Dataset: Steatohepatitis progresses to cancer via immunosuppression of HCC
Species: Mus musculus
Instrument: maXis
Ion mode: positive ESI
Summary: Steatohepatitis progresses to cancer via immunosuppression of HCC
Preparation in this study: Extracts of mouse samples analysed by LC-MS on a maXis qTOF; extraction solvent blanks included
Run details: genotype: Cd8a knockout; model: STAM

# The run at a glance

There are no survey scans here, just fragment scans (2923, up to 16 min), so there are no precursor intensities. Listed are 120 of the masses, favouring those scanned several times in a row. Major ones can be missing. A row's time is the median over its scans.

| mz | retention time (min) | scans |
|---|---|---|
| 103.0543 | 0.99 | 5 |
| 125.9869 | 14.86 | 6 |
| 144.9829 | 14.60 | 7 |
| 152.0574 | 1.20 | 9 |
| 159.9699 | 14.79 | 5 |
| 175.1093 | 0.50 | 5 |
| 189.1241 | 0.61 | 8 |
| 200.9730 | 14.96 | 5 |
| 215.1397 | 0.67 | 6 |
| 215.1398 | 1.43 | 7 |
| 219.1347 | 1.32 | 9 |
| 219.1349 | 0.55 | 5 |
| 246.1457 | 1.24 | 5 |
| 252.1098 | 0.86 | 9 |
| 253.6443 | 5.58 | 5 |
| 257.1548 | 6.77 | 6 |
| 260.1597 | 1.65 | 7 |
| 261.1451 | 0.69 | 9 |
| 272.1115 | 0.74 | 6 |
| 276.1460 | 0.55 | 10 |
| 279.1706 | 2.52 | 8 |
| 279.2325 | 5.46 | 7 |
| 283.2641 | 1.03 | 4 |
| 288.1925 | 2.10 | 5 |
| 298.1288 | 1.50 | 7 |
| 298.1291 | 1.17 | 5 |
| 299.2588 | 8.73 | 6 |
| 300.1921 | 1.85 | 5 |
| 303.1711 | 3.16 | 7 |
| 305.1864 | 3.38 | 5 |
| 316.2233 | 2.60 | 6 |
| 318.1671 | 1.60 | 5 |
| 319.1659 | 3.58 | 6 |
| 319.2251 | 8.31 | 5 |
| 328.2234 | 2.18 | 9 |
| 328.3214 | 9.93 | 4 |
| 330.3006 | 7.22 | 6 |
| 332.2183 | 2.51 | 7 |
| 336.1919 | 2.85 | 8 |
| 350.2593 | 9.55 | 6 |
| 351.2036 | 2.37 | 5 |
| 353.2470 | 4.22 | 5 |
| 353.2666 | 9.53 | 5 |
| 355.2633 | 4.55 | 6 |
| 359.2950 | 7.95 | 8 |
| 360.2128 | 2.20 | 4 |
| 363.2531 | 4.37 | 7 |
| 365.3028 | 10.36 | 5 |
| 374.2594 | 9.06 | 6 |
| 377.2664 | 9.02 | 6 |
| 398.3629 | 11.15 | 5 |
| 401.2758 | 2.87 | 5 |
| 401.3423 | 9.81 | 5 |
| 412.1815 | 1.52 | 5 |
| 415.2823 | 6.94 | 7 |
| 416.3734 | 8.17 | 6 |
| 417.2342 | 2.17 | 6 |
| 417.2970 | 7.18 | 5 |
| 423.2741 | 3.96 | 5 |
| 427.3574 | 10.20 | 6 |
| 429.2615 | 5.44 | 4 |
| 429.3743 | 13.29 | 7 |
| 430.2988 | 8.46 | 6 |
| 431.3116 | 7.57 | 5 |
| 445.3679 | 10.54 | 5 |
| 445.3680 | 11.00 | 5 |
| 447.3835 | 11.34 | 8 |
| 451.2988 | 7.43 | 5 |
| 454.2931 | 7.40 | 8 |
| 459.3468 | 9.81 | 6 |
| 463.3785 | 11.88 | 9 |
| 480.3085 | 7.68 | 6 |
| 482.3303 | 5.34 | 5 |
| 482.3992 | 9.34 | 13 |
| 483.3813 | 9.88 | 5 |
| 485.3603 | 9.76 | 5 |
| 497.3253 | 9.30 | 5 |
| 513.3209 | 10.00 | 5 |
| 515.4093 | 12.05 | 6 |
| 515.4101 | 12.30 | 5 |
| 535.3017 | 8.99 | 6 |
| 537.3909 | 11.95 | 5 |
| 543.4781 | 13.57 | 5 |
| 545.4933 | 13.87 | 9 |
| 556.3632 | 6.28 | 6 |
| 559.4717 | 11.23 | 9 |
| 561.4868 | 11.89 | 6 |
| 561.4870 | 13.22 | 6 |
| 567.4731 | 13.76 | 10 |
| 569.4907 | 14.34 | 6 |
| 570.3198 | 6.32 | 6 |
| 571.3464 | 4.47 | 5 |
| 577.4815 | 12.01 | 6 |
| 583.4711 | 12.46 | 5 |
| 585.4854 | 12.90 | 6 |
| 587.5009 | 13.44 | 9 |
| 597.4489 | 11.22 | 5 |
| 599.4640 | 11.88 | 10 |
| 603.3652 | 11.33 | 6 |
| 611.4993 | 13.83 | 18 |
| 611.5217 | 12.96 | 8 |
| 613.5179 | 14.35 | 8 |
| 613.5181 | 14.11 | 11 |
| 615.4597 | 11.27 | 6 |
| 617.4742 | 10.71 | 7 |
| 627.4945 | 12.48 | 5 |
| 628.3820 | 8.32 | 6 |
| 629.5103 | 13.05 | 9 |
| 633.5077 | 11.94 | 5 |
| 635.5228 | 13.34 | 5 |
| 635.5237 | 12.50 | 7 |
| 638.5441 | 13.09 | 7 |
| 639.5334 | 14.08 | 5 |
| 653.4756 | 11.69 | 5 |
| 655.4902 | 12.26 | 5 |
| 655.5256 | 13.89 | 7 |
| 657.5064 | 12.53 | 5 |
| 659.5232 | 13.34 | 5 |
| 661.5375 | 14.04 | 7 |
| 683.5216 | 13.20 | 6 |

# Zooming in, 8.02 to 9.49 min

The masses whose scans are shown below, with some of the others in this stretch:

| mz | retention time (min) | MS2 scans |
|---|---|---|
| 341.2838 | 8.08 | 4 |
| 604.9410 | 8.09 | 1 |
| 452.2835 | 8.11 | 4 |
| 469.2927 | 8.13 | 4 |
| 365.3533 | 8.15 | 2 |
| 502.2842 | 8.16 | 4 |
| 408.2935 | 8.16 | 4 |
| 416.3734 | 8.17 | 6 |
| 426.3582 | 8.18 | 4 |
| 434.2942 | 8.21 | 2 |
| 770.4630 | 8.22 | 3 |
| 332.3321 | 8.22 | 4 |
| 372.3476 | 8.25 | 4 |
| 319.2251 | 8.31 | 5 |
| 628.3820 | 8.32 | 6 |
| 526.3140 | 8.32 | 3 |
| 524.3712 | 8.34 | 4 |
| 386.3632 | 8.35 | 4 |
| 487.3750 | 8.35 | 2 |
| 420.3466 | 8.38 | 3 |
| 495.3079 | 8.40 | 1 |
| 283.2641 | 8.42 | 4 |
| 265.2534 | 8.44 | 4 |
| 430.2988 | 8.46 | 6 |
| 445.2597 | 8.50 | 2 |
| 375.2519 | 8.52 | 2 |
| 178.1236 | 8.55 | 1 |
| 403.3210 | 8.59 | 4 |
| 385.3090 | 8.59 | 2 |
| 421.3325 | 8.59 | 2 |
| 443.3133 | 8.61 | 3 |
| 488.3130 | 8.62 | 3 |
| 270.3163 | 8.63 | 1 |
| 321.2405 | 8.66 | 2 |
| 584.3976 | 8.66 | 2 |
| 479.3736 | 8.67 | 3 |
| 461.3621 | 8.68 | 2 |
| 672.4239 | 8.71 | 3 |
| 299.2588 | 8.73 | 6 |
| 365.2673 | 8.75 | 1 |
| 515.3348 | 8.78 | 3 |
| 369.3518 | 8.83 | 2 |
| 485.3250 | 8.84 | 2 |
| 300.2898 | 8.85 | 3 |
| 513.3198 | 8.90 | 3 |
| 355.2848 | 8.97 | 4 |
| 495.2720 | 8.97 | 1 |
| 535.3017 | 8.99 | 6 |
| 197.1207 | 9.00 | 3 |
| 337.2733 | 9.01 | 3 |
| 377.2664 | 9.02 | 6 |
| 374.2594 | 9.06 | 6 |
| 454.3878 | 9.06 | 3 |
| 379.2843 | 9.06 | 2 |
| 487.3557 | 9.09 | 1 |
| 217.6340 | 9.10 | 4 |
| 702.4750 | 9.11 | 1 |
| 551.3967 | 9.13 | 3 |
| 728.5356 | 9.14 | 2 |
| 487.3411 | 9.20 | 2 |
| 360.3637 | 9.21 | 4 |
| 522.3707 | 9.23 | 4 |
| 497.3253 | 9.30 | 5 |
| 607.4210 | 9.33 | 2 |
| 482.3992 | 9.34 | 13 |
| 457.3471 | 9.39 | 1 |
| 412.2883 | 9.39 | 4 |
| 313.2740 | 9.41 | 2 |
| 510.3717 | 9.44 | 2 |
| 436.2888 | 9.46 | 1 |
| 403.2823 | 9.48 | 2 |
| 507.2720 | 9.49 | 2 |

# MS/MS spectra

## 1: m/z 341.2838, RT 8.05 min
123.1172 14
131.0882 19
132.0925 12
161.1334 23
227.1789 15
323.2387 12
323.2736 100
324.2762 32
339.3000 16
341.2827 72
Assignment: Best ion formula, uncertain: C24H37O+.

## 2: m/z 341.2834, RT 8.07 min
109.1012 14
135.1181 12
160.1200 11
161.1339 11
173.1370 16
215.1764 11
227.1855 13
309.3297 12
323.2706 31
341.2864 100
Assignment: Fragments with one fitting formula: 109.1012 C8H13+.

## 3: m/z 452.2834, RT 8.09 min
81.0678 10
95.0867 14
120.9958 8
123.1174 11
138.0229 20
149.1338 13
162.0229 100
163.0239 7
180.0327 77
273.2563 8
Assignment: Best ion formula, uncertain: C25H42NO4S+. A better scan would help confirm this.

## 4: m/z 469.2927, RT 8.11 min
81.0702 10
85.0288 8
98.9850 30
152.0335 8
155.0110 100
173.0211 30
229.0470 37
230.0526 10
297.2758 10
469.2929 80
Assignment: Tentatively the lipid LPG O-16:1 (C22H45O8P, [M+H]+). A better scan would help confirm this. Confidence 0.56.
Peaks:
- 81.0702: C6H9+
- 85.0288: C4H5O2+
- 98.9850: H4O4P+
- 155.0110: C3H8O5P+
- 173.0211: C3H10O6P+
- 229.0470: C6H14O7P+
- 469.2929: precursor

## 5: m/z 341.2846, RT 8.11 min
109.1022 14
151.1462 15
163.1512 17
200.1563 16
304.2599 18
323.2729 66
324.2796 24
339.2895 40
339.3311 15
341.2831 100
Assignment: Composition C24H37O+; not identified further. A better scan would help confirm this. Much of the strong signal is not assigned to this ion.

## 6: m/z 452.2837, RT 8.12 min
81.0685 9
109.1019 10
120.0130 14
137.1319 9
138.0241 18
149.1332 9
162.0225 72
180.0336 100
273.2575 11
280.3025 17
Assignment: Best ion formula, uncertain: C25H42NO4S+. A better scan would help confirm this.

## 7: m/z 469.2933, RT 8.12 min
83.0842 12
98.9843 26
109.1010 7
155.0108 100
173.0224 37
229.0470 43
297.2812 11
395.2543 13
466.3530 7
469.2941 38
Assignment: Likely the lipid LPG O-16:1 (C22H45O8P, [M+H]+). Confidence 0.89.
Peaks:
- 98.9843: H4O4P+
- 109.1010: C8H13+
- 155.0108: C3H8O5P+
- 229.0470: C6H14O7P+
- 395.2543: C19H40O6P+ (C3H6O2 lost)
- 469.2941: precursor

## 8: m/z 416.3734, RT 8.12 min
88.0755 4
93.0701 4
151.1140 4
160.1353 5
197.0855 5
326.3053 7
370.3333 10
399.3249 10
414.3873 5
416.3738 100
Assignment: Best ion formula, uncertain: C24H50NO4+. A better scan would help confirm this.

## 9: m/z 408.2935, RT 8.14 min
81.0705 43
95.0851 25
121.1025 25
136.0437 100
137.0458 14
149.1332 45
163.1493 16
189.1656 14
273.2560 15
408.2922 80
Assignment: Composition C24H42NO2S+; not identified further. A better scan would help confirm this.

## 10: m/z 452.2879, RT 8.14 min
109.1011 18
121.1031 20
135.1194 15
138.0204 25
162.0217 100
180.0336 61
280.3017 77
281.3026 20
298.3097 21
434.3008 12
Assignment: Fragments with one fitting formula: 109.1011 C8H13+.

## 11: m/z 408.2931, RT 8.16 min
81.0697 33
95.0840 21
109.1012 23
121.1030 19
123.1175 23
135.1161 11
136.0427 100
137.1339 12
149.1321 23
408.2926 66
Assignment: C24H42NO2S+; most likely C24H41NO2S as [M+H]+. No structure assigned. Confidence 0.95.
Peaks:
- 81.0697: C6H9+
- 109.1012: C8H13+
- 123.1175: C9H15+
- 135.1161: C10H15+
- 136.0427: C4H10NO2S+
- 149.1321: C11H17+
- 408.2926: precursor
Candidates for C24H41NO2S [M+H]+, with the chance of each:
- COC(=O)C(N)CSCC=C(C)CCC=C(C)CCC=C(C)CCC=C(C)C: 0.33
- COC(=O)C(CS)NCC=C(C)CCC=C(C)CCC=C(C)CCC=C(C)C: 0.05
- COC(=O)C(N)CSC(C=C(C)CCC=C(C)C)CC=C(C)CCC=C(C)C: 0.03
- none of these: 0.59

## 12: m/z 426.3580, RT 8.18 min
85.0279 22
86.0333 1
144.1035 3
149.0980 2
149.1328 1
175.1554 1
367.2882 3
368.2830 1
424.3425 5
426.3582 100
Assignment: Composition C25H48NO4+; not identified further. Confidence 0.99. Likely class: Fatty Acyls.
Peaks:
- 85.0279: C4H5O2+
- 149.1328: C11H17+
- 426.3582: precursor

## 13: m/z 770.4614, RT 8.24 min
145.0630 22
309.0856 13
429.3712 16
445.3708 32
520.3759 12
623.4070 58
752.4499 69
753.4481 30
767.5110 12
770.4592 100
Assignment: Precursor loses H2O to 752.4499.

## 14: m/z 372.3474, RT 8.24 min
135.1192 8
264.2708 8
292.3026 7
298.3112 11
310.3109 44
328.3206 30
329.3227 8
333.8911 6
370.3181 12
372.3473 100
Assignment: Composition C22H46NO3+; not identified further. Confidence 0.93.
Peaks:
- 298.3112: C19H40NO+ (C3H6O2 lost)
- 310.3109: C20H40NO+ (C2H6O2 lost)
- 328.3206: C20H42NO2+ (C2H4O lost)
- 372.3473: precursor

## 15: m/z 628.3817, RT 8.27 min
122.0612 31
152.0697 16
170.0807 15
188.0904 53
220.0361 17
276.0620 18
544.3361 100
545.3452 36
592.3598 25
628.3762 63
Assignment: Precursor loses 2 H2O to 592.3598.

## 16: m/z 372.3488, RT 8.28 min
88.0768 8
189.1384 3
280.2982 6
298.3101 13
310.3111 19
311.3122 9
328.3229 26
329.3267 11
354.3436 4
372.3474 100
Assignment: Composition C22H46NO3+; not identified further. A better scan would help confirm this.

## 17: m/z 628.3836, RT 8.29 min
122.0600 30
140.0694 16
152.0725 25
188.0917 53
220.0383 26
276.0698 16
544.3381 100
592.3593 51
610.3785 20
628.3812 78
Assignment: Fragments with one fitting formula: 122.0600 C7H8NO+.

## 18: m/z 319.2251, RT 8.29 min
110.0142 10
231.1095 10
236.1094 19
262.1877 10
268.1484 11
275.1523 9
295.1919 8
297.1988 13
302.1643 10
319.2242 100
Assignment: Composition C18H32NaO3+; not identified further. Another ion of the same compound would help confirm this.

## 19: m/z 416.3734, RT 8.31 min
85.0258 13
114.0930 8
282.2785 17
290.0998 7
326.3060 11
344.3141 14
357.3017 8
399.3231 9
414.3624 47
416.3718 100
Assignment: Best ion formula, uncertain: C24H50NO4+.

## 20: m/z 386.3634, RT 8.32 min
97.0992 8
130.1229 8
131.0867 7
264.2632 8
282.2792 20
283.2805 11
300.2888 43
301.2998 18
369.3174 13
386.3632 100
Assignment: Best ion formula, uncertain: C23H48NO3+.

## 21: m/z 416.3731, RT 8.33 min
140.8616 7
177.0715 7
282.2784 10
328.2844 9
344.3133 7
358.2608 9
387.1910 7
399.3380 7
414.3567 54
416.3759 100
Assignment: Ranked ion formulas (unconfirmed): C24H50NO4+, score 0.12.

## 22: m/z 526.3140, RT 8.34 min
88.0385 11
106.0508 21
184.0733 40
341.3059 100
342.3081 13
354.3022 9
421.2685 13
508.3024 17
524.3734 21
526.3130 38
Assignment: Tentatively the lipid LPS 18:0 (C24H48NO9P, [M+H]+). Confidence 0.55.
Peaks:
- 88.0385: C3H6NO2+
- 184.0733: C5H15NO4P+
- 341.3059: C21H41O3+ (C3H8NO6P lost)
- 508.3024: C24H47NO8P+ (H2O lost)
- 526.3130: precursor

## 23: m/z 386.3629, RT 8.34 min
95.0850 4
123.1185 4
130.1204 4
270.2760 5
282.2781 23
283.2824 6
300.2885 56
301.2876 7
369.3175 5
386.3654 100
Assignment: Ranked ion formulas (unconfirmed): C23H48NO3+, score 0.66. Top candidate: [M+H]+ of C23H47NO3. Assuming C23H48NO3+: peaks explained: 301.2876 C22H37+, 300.2885 C18H38NO2+, 282.2781 C18H36NO+, 95.0850 C7H11+.

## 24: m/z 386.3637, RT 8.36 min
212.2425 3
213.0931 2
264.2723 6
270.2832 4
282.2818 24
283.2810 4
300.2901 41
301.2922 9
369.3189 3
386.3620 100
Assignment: Best ion formula, uncertain: C23H48NO3+. Confidence 0.59.
Peaks:
- 300.2901: C18H38NO2+ (C5H10O lost)
- 386.3620: precursor

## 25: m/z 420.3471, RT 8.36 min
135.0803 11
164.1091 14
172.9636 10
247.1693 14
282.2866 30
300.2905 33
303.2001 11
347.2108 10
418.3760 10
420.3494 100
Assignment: Fragments with one fitting formula: 135.0803 C9H11O+.

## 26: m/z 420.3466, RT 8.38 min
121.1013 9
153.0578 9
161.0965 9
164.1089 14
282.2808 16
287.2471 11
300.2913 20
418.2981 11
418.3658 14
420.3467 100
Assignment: Composition C26H46NO3+; not identified further. A better scan would help confirm this.

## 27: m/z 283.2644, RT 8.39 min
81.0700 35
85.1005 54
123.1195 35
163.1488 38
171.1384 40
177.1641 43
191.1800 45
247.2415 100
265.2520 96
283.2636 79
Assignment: Best ion formula, uncertain: C18H35O2+. A better scan would help confirm this. Much of the strong signal is not assigned to this ion.

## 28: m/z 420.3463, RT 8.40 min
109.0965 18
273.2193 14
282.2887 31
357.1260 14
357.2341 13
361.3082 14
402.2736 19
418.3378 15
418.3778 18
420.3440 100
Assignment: No annotation.

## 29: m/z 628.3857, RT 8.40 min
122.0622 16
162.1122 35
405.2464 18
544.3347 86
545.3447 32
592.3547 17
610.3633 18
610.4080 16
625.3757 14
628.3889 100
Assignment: Fragments with one fitting formula: 162.1122 C7H16NO3+.

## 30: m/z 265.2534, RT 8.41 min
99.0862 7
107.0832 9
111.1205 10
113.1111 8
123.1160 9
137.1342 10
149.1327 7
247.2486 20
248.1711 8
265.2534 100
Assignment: Composition C18H33O+; not identified further. A better scan would help confirm this.

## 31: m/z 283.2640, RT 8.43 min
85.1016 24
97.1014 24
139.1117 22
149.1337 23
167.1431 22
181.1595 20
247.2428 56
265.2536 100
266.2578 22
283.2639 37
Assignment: Composition C18H35O2+; not identified further. Confidence 1.00.
Peaks:
- 85.1016: C6H13+ (C12H22O2 lost)
- 97.1014: C7H13+ (C11H22O2 lost)
- 139.1117: C9H15O+ (C9H20O lost)
- 167.1431: C11H19O+ (C7H16O lost)
- 181.1595: C12H21O+ (C6H14O lost)
- 247.2428: C18H31+ (2 H2O lost)
- 283.2639: precursor

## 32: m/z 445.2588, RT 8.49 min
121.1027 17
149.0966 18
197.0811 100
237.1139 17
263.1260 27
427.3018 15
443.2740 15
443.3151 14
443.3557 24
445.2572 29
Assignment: Best ion formula, uncertain: C26H37O6+.

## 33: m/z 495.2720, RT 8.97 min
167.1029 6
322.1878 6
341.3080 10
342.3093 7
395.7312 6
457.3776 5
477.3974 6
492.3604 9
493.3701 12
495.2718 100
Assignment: Best ion formula, uncertain: C28H40NaO6+. Another ion of the same compound would help confirm this.

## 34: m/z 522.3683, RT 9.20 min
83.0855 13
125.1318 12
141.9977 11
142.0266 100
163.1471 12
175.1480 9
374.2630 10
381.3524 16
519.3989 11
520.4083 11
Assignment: Fragments with one fitting formula: 125.1318 C9H17+, 83.0855 C6H11+.

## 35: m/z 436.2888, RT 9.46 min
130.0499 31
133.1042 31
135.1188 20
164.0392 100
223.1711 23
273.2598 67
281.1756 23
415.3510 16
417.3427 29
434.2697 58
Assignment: C25H42NO3S+; most likely C25H41NO3S as [M+H]+. No structure assigned.

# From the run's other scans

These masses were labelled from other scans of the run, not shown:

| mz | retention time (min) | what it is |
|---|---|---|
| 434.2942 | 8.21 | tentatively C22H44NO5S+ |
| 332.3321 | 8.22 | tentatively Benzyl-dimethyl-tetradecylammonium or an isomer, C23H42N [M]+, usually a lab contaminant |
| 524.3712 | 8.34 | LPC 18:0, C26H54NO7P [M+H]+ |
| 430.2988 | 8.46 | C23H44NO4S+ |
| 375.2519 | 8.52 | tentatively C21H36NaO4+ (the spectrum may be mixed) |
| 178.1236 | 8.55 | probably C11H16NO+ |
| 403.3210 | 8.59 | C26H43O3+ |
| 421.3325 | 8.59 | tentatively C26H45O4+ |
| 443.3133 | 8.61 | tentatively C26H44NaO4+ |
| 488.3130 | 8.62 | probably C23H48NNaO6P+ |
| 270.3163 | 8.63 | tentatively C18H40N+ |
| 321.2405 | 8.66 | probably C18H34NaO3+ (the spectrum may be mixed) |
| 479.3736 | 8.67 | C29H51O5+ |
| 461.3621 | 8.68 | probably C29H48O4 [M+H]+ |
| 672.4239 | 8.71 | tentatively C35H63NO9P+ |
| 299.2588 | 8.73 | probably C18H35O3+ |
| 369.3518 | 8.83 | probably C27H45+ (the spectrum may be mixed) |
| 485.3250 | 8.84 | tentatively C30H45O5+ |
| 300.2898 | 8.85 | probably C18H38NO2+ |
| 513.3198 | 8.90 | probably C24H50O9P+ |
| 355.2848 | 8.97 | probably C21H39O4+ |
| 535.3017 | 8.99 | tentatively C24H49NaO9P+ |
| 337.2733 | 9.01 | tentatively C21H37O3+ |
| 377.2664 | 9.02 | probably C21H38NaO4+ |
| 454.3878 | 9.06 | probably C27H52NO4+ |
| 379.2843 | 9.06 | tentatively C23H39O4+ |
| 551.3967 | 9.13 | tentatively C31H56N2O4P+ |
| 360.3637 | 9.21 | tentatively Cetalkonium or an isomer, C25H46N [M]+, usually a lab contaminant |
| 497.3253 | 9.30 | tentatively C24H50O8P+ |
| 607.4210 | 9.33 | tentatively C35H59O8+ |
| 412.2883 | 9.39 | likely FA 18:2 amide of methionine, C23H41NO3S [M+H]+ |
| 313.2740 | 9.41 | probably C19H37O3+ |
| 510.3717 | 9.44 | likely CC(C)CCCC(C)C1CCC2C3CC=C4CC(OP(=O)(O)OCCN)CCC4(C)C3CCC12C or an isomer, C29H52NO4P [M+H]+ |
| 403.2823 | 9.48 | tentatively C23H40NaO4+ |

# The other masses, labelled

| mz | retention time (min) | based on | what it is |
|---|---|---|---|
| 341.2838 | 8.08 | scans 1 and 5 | tentatively C24H37O+ |
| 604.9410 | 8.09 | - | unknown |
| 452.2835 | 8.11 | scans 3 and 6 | tentatively C25H42NO4S+ |
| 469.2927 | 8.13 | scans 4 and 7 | likely LPG O-16:1, C22H45O8P [M+H]+ |
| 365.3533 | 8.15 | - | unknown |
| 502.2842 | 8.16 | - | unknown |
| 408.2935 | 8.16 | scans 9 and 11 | probably C24H41NO2S [M+H]+ |
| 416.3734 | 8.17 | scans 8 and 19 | tentatively C24H50NO4+ |
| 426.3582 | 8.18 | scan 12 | C25H48NO4+ |
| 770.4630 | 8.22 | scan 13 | unknown |
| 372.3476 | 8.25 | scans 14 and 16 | C22H46NO3+ |
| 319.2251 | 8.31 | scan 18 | probably C18H32NaO3+ |
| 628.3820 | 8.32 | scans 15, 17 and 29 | unknown |
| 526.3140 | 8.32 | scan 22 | tentatively LPS 18:0, C24H48NO9P [M+H]+ |
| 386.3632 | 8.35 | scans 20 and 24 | tentatively C23H48NO3+ |
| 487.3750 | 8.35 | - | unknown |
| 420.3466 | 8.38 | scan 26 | probably C26H46NO3+ |
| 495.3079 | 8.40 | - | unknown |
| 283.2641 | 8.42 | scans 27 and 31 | tentatively C18H35O2+ (the spectrum may be mixed) |
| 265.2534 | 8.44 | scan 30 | probably C18H33O+ |
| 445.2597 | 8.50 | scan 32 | tentatively C26H37O6+ |
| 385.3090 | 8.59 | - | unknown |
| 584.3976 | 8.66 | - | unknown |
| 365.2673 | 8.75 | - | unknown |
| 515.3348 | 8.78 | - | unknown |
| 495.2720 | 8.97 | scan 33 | tentatively C28H40NaO6+ |
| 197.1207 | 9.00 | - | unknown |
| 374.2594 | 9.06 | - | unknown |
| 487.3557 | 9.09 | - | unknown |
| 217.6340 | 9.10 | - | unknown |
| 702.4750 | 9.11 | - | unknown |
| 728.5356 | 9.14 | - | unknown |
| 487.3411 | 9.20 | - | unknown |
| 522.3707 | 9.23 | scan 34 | unknown |
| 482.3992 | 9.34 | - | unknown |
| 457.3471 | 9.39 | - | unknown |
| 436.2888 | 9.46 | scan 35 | probably C25H41NO3S [M+H]+ |
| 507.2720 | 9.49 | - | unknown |